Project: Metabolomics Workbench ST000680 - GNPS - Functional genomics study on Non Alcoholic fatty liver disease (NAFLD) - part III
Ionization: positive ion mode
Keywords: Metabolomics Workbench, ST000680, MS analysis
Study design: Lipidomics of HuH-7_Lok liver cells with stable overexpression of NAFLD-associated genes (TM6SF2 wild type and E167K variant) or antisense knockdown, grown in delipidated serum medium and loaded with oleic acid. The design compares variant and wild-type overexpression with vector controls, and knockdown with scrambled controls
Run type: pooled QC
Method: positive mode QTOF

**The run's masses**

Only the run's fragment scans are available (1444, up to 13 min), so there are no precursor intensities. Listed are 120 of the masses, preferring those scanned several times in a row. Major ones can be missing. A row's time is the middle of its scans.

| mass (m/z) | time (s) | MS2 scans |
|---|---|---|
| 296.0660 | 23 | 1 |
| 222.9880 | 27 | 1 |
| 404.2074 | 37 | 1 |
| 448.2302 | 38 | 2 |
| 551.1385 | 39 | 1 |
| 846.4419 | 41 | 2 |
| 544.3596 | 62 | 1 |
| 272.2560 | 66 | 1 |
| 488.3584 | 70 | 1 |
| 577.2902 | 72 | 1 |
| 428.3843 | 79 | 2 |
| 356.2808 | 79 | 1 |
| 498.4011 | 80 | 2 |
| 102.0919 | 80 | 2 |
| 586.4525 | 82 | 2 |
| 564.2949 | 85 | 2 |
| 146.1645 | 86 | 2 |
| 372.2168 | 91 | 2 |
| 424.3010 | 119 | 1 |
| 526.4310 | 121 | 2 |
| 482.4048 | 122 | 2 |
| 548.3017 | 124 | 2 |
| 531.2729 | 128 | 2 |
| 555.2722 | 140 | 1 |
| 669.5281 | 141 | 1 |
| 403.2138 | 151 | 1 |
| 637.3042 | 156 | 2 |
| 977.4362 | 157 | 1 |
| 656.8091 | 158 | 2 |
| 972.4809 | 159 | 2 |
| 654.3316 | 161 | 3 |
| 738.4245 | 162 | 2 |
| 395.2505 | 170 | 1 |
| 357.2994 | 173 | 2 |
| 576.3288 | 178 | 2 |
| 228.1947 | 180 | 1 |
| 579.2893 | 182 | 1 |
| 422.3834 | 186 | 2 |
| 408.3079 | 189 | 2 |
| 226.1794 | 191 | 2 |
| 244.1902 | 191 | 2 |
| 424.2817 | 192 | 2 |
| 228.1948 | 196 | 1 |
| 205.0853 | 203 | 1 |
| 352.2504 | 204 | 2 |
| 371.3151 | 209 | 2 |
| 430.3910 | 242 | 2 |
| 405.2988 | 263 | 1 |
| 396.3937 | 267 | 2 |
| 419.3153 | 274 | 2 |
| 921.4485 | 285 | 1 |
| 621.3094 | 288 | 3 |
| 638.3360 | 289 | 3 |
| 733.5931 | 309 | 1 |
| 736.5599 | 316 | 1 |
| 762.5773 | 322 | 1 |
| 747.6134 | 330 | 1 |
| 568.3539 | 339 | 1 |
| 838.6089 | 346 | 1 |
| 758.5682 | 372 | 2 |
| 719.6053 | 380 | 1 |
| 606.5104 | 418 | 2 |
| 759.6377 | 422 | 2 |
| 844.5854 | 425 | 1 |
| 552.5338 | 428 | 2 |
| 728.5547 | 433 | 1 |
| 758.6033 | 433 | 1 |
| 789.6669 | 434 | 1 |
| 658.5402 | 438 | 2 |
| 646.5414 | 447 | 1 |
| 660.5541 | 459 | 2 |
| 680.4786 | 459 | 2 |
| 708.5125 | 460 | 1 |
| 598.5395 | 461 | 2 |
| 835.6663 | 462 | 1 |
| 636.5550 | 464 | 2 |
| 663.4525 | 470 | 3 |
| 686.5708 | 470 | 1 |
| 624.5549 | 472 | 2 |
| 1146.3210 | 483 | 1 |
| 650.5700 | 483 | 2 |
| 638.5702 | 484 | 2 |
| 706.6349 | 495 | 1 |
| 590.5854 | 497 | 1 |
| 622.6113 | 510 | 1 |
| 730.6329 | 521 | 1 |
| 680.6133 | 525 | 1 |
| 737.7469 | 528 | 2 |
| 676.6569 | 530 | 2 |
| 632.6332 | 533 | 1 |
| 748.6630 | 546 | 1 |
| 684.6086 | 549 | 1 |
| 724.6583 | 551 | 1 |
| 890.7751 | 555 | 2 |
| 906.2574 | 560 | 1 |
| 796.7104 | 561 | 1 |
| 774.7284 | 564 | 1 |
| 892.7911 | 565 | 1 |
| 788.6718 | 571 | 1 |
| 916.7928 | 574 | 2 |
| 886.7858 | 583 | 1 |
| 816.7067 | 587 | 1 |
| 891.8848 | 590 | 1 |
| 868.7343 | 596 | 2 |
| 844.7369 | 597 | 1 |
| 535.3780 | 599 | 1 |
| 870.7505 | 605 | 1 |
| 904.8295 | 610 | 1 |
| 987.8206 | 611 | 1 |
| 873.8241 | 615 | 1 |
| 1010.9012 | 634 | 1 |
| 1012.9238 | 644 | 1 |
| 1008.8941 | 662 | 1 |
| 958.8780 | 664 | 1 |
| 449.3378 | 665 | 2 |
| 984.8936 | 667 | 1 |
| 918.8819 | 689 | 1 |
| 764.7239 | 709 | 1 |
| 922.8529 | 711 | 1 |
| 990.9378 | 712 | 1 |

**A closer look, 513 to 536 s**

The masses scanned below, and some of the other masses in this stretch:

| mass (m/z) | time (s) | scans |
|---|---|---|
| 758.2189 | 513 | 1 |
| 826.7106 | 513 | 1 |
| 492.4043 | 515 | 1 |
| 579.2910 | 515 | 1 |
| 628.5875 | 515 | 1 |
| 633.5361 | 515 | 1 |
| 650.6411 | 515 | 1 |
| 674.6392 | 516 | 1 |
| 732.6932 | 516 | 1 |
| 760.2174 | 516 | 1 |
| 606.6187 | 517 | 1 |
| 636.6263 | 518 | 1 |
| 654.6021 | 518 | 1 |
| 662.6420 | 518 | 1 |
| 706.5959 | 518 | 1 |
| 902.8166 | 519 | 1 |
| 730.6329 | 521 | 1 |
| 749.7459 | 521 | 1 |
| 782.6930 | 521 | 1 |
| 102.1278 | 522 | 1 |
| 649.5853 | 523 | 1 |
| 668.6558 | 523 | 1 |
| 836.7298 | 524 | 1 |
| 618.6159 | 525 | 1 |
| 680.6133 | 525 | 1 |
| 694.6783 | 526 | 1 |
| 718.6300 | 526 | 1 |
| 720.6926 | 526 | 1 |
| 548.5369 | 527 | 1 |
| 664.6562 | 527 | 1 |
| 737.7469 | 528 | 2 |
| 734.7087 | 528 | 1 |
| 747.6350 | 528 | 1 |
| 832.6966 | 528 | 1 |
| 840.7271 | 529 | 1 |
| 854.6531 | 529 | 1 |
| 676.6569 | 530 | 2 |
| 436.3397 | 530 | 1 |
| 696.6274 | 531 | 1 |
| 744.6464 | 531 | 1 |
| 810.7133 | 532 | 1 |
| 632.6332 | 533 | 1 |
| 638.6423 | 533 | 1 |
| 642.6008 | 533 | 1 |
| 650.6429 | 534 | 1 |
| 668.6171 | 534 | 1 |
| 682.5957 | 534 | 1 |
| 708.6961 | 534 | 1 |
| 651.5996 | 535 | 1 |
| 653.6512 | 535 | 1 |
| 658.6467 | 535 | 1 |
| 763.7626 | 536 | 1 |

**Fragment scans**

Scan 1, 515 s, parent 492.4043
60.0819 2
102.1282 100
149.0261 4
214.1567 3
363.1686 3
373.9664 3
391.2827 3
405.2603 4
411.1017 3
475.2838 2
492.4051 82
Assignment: Best ion formula, uncertain: C30H54NO4+. (p = 0.81)

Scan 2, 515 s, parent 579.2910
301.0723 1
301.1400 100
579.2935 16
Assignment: Best ion formula, uncertain: C32H44NaO8+. This scan alone may not settle the call. (p = 0.80).
Fragment ions:
  m/z 301.1400 C16H22NaO4+
  m/z 579.2935 precursor

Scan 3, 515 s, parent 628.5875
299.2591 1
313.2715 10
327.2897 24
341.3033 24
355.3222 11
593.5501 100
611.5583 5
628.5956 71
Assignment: Lipid: DG 35:0 (C38H74O5, [M+NH4]+). Sum composition; the individual chains are not resolved.
Fragment ions:
  m/z 313.2715 C19H37O3+
  m/z 327.2897 C20H39O3+
  m/z 341.3033 C21H41O3+
  m/z 355.3222 C22H43O3+
  m/z 593.5501 C38H73O4+ (loss of H2O + NH3)
  m/z 611.5583 C38H75O5+ (loss of NH3)

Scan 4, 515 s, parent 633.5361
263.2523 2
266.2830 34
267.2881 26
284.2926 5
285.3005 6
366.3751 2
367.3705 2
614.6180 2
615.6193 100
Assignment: Best ion formula, uncertain: C38H74NaO5+. Another ion of the same compound would help confirm this.

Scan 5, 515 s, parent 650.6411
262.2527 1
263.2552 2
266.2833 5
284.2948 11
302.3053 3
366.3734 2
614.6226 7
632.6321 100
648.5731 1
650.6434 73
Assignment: Tentatively the lipid Cer 42:1;O2 (C42H83NO3, [M+H]+). (p = 0.67).
Fragment ions:
  m/z 266.2833 C18H36N+
  m/z 284.2948 C18H38NO+
  m/z 614.6226 C42H80NO+ (loss of 2 H2O)
  m/z 632.6321 C42H82NO2+ (loss of H2O)
  m/z 650.6434 precursor

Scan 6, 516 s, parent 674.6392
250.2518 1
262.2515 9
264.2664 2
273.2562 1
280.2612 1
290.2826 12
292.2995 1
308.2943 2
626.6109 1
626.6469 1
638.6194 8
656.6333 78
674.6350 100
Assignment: Tentative formulas, best first: C44H84NO3+, score 0.33. Losses from the precursor: H2O to 656.6333, 2 H2O to 638.6194.

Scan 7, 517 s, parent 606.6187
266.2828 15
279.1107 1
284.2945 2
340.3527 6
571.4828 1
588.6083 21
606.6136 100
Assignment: Ion formula C40H80NO2+; adduct and structure open. (p = 1.00).
Fragment ions:
  m/z 266.2828 C18H36N+
  m/z 284.2945 C18H38NO+
  m/z 588.6083 C40H78NO+ (loss of H2O)
  m/z 606.6136 precursor

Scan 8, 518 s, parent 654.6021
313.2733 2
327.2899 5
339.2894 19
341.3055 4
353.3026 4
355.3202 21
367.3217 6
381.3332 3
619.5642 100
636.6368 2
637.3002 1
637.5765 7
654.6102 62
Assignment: The fragments point to diacylglycerol: DG 18:1_19:0, C40H76O5, [M+NH4]+.
Fragment ions:
  m/z 327.2899 C20H39O3+
  m/z 339.2894 C21H39O3+
  m/z 355.3202 C22H43O3+
  m/z 367.3217 C23H43O3+
  m/z 619.5642 C40H75O4+ (loss of H2O + NH3)
  m/z 637.5765 C40H77O5+ (loss of NH3)
  m/z 654.6102 precursor

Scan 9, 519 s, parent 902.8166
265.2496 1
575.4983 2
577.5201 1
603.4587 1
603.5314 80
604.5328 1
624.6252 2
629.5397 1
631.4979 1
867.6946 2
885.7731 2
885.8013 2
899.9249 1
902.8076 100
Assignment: Level 3: TG 54:3 | C57H104O6 | [M+NH4]+.
Fragment ions:
  m/z 603.5314 C39H71O4+
  m/z 902.8076 precursor

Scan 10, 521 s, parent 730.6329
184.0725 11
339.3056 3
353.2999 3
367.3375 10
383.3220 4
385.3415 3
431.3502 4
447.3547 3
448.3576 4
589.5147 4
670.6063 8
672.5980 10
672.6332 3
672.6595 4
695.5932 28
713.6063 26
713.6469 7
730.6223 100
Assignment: Losses from the precursor: NH3 to 713.6063.

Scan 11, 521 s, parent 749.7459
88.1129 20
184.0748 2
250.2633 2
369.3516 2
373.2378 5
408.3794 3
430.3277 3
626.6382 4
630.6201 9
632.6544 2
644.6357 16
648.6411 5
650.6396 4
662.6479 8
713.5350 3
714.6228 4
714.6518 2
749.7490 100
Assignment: Tentative formulas, best first: C48H97N2O3+, score 0.13. By mass alone: 88.1129 C5H14N+.

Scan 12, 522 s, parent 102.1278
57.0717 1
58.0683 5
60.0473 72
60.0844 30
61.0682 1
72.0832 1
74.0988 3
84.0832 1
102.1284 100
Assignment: Best ion formula, uncertain: C6H16N+.

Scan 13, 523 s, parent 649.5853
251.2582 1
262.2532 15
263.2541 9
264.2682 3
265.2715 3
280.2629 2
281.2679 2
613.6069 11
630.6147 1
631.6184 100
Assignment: Best ion formula, uncertain: C43H78NaO2+. Another ion of the same compound would help confirm this. Some main peaks are unassigned, so the spectrum may be mixed.

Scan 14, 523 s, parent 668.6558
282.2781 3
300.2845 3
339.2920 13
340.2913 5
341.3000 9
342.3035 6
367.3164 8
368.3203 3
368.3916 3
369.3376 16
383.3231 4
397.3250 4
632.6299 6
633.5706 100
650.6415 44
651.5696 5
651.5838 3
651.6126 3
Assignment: Ion formula C42H86NO4+; adduct and structure open.

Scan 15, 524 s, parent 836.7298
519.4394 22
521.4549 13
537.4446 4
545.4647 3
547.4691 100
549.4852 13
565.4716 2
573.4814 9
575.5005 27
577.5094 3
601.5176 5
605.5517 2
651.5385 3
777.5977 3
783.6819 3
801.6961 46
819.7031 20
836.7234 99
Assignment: Losses from the precursor: NH3 to 819.7031, H2O + NH3 to 801.6961.

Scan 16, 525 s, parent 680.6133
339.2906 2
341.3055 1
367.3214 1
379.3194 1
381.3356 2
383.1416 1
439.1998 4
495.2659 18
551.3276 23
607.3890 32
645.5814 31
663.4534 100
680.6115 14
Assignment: Best ion formula, uncertain: C42H82NO5+. Some main peaks are unassigned, so the spectrum may be mixed.

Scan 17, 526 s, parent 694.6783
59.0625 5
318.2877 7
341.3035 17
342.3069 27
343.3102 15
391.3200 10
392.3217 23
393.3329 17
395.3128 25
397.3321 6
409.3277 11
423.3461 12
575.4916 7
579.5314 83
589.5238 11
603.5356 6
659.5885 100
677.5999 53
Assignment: Likely inorganic or metal-containing ion. This scan alone may not settle the call. (p = 0.77)

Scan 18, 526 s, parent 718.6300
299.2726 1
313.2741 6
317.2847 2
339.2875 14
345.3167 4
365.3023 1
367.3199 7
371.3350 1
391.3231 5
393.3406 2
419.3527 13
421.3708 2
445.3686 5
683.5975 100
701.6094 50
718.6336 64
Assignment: Best ion formula, uncertain: C45H84NO5+.
Fragment ions:
  m/z 313.2741 C19H37O3+
  m/z 339.2875 C21H39O3+
  m/z 367.3199 C23H43O3+
  m/z 419.3527 C27H47O3+
  m/z 445.3686 C29H49O3+
  m/z 683.5975 C45H79O4+ (loss of H2O + NH3)
  m/z 701.6094 C45H81O5+ (loss of NH3)
  m/z 718.6336 precursor

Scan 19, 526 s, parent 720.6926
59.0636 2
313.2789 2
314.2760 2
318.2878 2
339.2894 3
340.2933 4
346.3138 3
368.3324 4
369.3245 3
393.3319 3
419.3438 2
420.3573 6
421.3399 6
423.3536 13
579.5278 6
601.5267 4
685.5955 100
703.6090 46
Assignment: Best ion formula, uncertain: C48H91NNaO+. This scan alone may not settle the call.

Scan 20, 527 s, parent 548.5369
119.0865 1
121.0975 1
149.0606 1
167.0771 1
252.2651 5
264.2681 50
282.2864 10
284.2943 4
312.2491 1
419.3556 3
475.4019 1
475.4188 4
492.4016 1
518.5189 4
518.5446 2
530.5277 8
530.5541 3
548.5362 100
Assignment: Level 3: Cer 18:1;O2/18:0 | C36H71NO3 | [M+H-H2O]+.
Fragment ions:
  m/z 264.2681 C18H34N+
  m/z 284.2943 C18H38NO+
  m/z 530.5277 C36H68NO+ (loss of H2O)
  m/z 548.5362 precursor

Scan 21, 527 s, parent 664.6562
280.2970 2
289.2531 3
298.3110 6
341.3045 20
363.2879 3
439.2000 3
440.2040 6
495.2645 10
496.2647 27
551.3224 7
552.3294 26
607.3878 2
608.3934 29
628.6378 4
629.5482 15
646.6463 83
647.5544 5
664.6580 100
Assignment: Tentatively the lipid Cer 43:1;O2 (C43H85NO3, [M+H]+).

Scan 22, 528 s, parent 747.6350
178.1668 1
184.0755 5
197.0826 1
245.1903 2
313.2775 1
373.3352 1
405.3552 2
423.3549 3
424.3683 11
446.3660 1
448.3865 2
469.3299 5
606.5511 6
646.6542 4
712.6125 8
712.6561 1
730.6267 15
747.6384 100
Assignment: Best ion formula, uncertain: C42H88N2O6P+.

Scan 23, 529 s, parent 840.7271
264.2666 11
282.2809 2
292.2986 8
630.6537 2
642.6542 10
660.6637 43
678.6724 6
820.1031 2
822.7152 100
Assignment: Ion C50H98NO8+, likely [M+H]+ of C50H97NO8; structure open. (p = 0.99).
Fragment ions:
  m/z 264.2666 C18H34N+
  m/z 292.2986 C20H38N+
  m/z 642.6542 C44H84NO+
  m/z 660.6637 C44H86NO2+
  m/z 678.6724 C44H88NO3+
  m/z 822.7152 C50H96NO7+ (loss of H2O)

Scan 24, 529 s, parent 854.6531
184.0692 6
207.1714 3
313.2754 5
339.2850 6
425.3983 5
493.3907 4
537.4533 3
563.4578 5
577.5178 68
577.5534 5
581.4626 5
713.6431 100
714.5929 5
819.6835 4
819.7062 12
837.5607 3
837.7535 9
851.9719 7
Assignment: Best ion formula, uncertain: C52H88NO8+. Another ion of the same compound would help confirm this. (p = 0.70).
Fragment ions:
  m/z 313.2754 C19H37O3+
  m/z 425.3983 C27H53O3+
  m/z 577.5178 C37H69O4+
  m/z 577.5534 C38H73O3+
  m/z 713.6431 C47H85O4+

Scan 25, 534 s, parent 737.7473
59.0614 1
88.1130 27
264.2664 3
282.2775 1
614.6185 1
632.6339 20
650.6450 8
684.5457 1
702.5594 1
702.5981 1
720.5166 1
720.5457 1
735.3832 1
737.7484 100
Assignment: Tentative formulas, best first: C47H97N2O3+, score 0.26. By mass alone: 88.1130 C5H14N+.

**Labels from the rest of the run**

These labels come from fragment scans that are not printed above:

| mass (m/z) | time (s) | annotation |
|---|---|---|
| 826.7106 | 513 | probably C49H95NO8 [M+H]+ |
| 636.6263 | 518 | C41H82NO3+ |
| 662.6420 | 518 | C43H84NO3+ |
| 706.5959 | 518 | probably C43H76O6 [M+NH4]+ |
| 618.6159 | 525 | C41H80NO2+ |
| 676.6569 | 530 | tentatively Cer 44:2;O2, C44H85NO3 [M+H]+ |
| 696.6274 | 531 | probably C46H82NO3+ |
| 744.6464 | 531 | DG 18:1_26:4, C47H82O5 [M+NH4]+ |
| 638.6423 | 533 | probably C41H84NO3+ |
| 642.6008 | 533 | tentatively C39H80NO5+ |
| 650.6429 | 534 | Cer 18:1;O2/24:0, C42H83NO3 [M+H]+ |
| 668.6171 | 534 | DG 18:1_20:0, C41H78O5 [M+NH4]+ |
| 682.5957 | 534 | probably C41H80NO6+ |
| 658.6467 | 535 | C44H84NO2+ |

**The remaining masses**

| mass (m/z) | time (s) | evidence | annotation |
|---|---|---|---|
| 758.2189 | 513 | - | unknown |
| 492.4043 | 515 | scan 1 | tentatively C30H54NO4+ |
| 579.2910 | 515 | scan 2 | tentatively C32H44NaO8+ |
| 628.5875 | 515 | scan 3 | DG 35:0, C38H74O5 [M+NH4]+ |
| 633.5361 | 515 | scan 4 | tentatively C38H74NaO5+ |
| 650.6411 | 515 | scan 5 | tentatively Cer 42:1;O2, C42H83NO3 [M+H]+ |
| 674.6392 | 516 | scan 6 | unknown |
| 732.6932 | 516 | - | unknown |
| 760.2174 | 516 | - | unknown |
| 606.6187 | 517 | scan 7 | C40H80NO2+ |
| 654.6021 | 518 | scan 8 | DG 18:1_19:0, C40H76O5 [M+NH4]+ |
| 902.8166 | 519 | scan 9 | TG 54:3, C57H104O6 [M+NH4]+ |
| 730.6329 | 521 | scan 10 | unknown |
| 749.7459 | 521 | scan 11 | unknown |
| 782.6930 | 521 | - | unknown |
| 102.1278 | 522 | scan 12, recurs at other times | tentatively C6H16N+ (perhaps background, or a peak's tail) |
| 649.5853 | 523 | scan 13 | tentatively C43H78NaO2+ (the spectrum may be mixed) |
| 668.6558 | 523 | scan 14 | probably C42H86NO4+ |
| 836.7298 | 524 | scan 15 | unknown |
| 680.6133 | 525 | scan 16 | tentatively C42H82NO5+ (the spectrum may be mixed) |
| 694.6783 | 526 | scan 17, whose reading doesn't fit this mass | unknown |
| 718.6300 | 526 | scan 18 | tentatively C45H84NO5+ |
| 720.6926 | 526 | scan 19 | tentatively C48H91NNaO+ |
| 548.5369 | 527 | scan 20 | Cer 18:1;O2/18:0, C36H71NO3 [M+H-H2O]+ |
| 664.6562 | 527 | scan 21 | tentatively Cer 43:1;O2, C43H85NO3 [M+H]+ |
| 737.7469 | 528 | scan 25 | unknown |
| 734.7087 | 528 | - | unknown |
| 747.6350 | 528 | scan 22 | tentatively C42H88N2O6P+ |
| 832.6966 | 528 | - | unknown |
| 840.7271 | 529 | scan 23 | probably C50H97NO8 [M+H]+ |
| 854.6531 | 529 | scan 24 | tentatively C52H88NO8+ |
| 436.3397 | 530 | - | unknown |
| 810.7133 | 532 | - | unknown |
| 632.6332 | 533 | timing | probably [M+H-H2O]+ of the molecule that gives 650.6429 (Cer 18:1;O2/24:0) |
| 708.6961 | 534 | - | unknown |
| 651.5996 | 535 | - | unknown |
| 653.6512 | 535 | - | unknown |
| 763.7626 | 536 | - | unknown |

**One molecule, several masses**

- At 534 s, 2 masses probably come from one molecule, Cer 18:1;O2/24:0 (C42H83NO3): 650.6429 [M+H]+ and 632.6332 [M+H-H2O]+.